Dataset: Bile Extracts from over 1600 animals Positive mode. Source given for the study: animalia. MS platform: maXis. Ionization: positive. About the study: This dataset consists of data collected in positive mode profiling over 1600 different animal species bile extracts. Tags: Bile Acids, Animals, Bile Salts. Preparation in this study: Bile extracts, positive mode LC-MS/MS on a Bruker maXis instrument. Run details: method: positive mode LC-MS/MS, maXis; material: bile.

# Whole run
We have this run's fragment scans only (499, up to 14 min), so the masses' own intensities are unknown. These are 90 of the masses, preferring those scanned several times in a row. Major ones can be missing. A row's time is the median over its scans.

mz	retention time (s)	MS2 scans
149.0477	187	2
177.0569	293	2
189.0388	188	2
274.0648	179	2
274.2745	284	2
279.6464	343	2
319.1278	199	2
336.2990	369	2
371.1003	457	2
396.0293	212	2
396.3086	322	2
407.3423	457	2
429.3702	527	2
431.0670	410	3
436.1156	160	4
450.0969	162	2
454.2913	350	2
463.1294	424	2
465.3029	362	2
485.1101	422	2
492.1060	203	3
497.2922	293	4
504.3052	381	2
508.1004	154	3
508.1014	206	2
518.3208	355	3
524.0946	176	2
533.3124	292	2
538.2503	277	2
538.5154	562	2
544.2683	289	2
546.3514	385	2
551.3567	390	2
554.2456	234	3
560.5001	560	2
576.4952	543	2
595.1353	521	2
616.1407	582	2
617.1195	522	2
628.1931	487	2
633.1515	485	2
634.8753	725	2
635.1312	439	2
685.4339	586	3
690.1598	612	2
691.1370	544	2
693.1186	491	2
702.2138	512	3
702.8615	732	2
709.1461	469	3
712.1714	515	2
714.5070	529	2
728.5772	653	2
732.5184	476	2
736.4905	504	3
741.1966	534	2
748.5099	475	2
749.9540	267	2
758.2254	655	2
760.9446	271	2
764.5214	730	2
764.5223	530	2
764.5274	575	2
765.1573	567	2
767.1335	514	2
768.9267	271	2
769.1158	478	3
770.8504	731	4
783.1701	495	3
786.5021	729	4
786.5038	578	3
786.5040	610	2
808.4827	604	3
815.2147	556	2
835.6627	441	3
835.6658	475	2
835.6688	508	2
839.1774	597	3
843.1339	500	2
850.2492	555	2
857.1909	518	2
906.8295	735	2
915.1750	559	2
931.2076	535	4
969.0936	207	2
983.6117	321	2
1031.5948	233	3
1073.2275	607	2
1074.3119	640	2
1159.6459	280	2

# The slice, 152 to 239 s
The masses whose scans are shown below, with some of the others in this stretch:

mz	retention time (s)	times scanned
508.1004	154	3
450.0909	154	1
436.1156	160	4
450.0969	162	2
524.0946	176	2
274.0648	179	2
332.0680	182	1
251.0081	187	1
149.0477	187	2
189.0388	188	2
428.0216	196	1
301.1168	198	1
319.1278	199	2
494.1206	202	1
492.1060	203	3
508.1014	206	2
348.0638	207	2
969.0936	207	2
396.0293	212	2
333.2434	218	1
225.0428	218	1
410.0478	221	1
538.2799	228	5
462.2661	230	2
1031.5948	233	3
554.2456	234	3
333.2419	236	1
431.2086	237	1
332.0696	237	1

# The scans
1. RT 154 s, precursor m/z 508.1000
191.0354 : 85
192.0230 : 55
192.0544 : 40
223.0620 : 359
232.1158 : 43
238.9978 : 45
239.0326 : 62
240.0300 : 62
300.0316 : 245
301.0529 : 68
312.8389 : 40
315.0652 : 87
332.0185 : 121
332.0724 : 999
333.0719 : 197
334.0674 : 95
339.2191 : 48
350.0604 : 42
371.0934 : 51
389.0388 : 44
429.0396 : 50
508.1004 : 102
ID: Ion formula probably C21H22N3O10S+. Confidence 0.59.
Annotated peaks:
- 192.0230: C8H6N3OS+
- 232.1158: C14H18NS+
- 300.0316: C15H10NO4S+
- 301.0529: C16H13O4S+
- 333.0719: C15H13N2O7+ loss of C6H9NO3S
- 334.0674: C14H12N3O7+ loss of C7H10O3S
- 371.0934: C20H19O5S+ loss of CH3N3O5
- 429.0396: C19H13N2O8S+
- 508.1004: C21H22N3O10S+ precursor

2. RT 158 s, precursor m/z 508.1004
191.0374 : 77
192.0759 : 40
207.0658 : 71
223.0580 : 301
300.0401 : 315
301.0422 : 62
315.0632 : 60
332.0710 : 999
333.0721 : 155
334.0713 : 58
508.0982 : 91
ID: Ion formula probably C21H22N3O10S+. Confidence 0.59.
Annotated peaks:
- 191.0374: C7H11O4S+
- 192.0759: C9H10N3O2+
- 207.0658: C11H11O4+
- 223.0580: C15H11S+
- 508.0982: C21H22N3O10S+ precursor

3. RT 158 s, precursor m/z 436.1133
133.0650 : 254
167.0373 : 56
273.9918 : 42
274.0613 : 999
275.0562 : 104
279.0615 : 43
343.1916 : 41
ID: Losses from the precursor: C6H10O5 to 274.0613. Ranked ion formulas (unconfirmed): C23H22N3O2S2+, score 0.26; C17H23N3NaO7S+, score 0.08.

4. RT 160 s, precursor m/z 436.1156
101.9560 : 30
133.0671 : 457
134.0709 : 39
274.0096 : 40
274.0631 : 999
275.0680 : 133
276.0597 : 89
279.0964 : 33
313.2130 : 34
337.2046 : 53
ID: Losses from the precursor: C6H10O5 to 274.0631. Ranked ion formulas (unconfirmed): C19H22N3O7S+, score 0.19.

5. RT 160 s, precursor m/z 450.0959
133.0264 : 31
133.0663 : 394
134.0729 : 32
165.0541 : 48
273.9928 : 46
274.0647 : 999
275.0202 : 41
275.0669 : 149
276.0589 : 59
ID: Losses from the precursor: C6H8O6 to 274.0647. Ranked ion formulas (unconfirmed): C19H20N3O8S+, score 0.51. Top candidate: [M+H]+ of C19H19N3O8S. Under C19H20N3O8S+: peaks explained: 276.0589 C16H10N3S+, 274.0647 C13H12N3O2S+, 165.0541 C9H9O3+.

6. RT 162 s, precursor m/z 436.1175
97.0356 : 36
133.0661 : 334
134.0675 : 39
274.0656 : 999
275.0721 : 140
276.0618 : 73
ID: Losses from the precursor: C6H10O5 to 274.0656. Ranked ion formulas (unconfirmed): C19H22N3O7S+, score 0.18.

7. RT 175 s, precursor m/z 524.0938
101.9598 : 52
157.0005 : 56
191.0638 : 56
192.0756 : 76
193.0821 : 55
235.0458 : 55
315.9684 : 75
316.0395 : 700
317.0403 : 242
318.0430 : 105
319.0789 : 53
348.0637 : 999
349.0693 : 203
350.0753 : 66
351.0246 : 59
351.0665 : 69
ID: Losses from the precursor: C6H8O6 to 348.0637. Ranked ion formulas (unconfirmed): C27H19NNaO9+, score 0.19.

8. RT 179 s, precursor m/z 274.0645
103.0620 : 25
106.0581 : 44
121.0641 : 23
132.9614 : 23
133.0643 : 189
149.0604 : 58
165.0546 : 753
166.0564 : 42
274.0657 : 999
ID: Not annotated.

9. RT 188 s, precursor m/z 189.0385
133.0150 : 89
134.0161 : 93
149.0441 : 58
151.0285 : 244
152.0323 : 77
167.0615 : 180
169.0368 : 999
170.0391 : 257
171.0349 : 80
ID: Ion formula probably C6H6N4NaO2+. This ion alone may not settle the call. Much of the strong signal is not assigned to this ion.

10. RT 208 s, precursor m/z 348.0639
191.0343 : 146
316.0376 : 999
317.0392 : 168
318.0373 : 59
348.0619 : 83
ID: Tentatively COC(=O)Nc1nc2ccc(S(=O)(=O)c3ccc(O)cc3)cc2[nH]1 (C15H13N3O5S, [M+H]+). Confidence 0.65.
Annotated peaks:
- 191.0343: C10H7O4+ loss of C5H7N3OS
- 316.0376: C14H10N3O4S+ loss of CH4O
- 348.0619: C15H14N3O5S+ precursor
Ranked candidates for C15H13N3O5S [M+H]+:
- COC(=O)Nc1nc2ccc(S(=O)(=O)c3ccc(O)cc3)cc2[nH]1 0.65
- something else 0.35

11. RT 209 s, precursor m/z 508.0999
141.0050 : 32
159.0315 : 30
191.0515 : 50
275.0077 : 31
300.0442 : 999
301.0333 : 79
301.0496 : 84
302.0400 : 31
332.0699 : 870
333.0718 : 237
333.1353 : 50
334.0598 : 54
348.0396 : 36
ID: Ion formula probably C21H22N3O10S+. Confidence 0.59.
Annotated peaks:
- 191.0515: C11H11OS+
- 332.0699: C15H14N3O4S+ loss of C6H8O6
- 334.0598: C12H16NO8S+ loss of C9H6N2O2

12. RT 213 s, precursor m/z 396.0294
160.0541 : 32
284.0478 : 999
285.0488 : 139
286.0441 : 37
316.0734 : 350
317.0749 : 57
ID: Likely formula C15H13N3O6S2 ([M+H]+, ion C15H14N3O6S2+). Confidence 0.72.
Annotated peaks:
- 284.0478: C14H10N3O2S+ loss of CH4O4S
- 316.0734: C15H14N3O3S+ loss of SO3

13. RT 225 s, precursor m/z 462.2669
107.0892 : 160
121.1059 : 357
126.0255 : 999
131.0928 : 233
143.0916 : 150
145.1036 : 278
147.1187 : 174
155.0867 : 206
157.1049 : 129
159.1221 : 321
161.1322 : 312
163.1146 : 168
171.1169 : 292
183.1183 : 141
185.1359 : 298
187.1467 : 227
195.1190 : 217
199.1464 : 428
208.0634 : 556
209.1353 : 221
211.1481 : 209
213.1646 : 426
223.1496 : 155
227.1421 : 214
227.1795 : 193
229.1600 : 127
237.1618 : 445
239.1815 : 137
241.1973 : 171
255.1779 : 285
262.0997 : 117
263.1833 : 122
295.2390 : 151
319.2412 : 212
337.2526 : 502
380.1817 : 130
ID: Ion formula probably C26H40NO4S+. Confidence 0.54.
Annotated peaks:
- 145.1036: C8H17S+
- 157.1049: C9H17S+
- 161.1322: C12H17+
- 163.1146: C8H19OS+
- 171.1169: C13H15+
- 185.1359: C11H21S+
- 187.1467: C14H19+
- 195.1190: C12H19S+
- 208.0634: C7H14NO4S+
- 209.1353: C13H21S+
- 211.1481: C16H19+
- 213.1646: C16H21+
- 227.1421: C16H19O+
- 227.1795: C17H23+
- 239.1815: C15H27S+
- 241.1973: C15H29S+
- 255.1779: C15H27OS+
- 263.1833: C17H27S+ loss of C9H13NO4
- 319.2412: C24H31+
- 337.2526: C24H33O+ loss of C2H7NO3S
- 380.1817: C24H28O2S+•

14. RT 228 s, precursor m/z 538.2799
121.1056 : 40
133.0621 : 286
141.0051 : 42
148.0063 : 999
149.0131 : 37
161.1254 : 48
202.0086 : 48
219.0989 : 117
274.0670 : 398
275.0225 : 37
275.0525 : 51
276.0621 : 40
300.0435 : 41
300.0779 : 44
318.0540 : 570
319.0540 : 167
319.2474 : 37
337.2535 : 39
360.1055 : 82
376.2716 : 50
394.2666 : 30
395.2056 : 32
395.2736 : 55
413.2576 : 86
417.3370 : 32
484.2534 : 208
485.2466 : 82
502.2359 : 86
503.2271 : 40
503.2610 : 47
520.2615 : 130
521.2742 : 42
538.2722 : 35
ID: Composition C26H45NNaO7S+; not identified further.

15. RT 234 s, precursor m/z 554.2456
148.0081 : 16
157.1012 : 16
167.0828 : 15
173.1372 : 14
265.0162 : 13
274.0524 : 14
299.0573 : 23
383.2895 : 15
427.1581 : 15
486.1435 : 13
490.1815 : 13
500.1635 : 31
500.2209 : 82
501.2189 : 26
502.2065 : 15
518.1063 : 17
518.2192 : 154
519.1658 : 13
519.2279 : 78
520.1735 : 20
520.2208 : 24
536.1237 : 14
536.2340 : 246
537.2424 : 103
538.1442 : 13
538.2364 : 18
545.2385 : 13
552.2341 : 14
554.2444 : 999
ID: Losses from the precursor: H2O to 536.2340. Fragments with one fitting formula: 157.1012 C12H13+. Ranked ion formulas (unconfirmed): C30H34F2N3O5+, score 0.17.

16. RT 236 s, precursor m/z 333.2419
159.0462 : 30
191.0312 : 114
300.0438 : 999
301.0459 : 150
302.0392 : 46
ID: Ion formula probably C21H33O3+. This scan alone may not settle the call. Much of the strong signal is not assigned to this ion.

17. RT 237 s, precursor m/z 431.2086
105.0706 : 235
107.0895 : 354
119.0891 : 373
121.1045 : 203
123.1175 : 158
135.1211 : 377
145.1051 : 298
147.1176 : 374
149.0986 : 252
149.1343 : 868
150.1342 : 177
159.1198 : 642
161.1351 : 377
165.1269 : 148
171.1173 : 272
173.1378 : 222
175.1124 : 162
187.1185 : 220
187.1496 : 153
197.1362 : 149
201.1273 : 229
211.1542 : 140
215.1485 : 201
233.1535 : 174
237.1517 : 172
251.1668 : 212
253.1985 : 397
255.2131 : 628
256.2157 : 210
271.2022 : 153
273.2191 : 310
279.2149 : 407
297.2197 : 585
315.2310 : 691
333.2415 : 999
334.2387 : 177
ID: Likely formula C21H34O7S ([M+H]+, ion C21H35O7S+). Confidence 0.71.
Annotated peaks:
- 105.0706: C8H9+
- 119.0891: C6H15S+
- 123.1175: C9H15+
- 145.1051: C8H17S+
- 147.1176: C11H15+
- 149.0986: C7H17OS+
- 159.1198: C9H19S+
- 161.1351: C9H21S+
- 165.1269: C11H17O+
- 171.1173: C13H15+
- 175.1124: C12H15O+
- 197.1362: C12H21S+
- 201.1273: C14H17O+
- 233.1535: C15H21O2+ loss of C6H14O5S
- 237.1517: C11H25O3S+ loss of C10H10O4
- 251.1668: C12H27O3S+ loss of C9H8O4
- 253.1985: C16H29S+ loss of C5H6O7
- 255.2131: C16H31S+ loss of C5H4O7
- 273.2191: C19H29O+ loss of C2H6O6S
- 333.2415: C21H33O3+ loss of H2O4S

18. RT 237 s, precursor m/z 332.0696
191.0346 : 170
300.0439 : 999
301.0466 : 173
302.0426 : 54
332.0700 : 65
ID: Tentatively COC(=O)Nc1nc2ccc(S(=O)(=O)c3ccccc3)cc2[nH]1 (C15H13N3O4S, [M+H]+). Confidence 0.62.
Annotated peaks:
- 191.0346: C10H7O4+ loss of C5H7N3S
- 300.0439: C14H10N3O3S+ loss of CH4O
- 332.0700: C15H14N3O4S+ precursor
Ranked candidates for C15H13N3O4S [M+H]+:
- COC(=O)Nc1nc2ccc(S(=O)(=O)c3ccccc3)cc2[nH]1 0.62
- something else 0.38

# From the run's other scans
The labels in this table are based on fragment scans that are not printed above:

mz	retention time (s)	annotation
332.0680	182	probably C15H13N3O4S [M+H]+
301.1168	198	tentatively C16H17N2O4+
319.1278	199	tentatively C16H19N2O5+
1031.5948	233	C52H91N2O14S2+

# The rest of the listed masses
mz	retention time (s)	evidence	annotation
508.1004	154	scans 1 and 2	tentatively C21H22N3O10S+
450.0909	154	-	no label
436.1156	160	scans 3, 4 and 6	no label
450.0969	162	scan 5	no label
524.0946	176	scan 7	no label
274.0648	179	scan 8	no label
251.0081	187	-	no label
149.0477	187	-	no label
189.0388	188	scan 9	tentatively C6H6N4NaO2+ (the spectrum may be mixed)
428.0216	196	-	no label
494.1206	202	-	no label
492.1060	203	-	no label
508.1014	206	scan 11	tentatively C21H22N3O10S+
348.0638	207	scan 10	tentatively COC(=O)Nc1nc2ccc(S(=O)(=O)c3ccc(O)cc3)cc2[nH]1, C15H13N3O5S [M+H]+
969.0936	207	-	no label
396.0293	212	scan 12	probably C15H13N3O6S2 [M+H]+
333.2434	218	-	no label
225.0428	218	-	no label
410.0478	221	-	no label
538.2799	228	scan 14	probably C26H45NNaO7S+
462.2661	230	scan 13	tentatively C26H40NO4S+
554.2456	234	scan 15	no label
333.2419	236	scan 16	tentatively C21H33O3+ (the spectrum may be mixed)
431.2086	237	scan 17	probably C21H34O7S [M+H]+
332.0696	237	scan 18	tentatively COC(=O)Nc1nc2ccc(S(=O)(=O)c3ccccc3)cc2[nH]1, C15H13N3O4S [M+H]+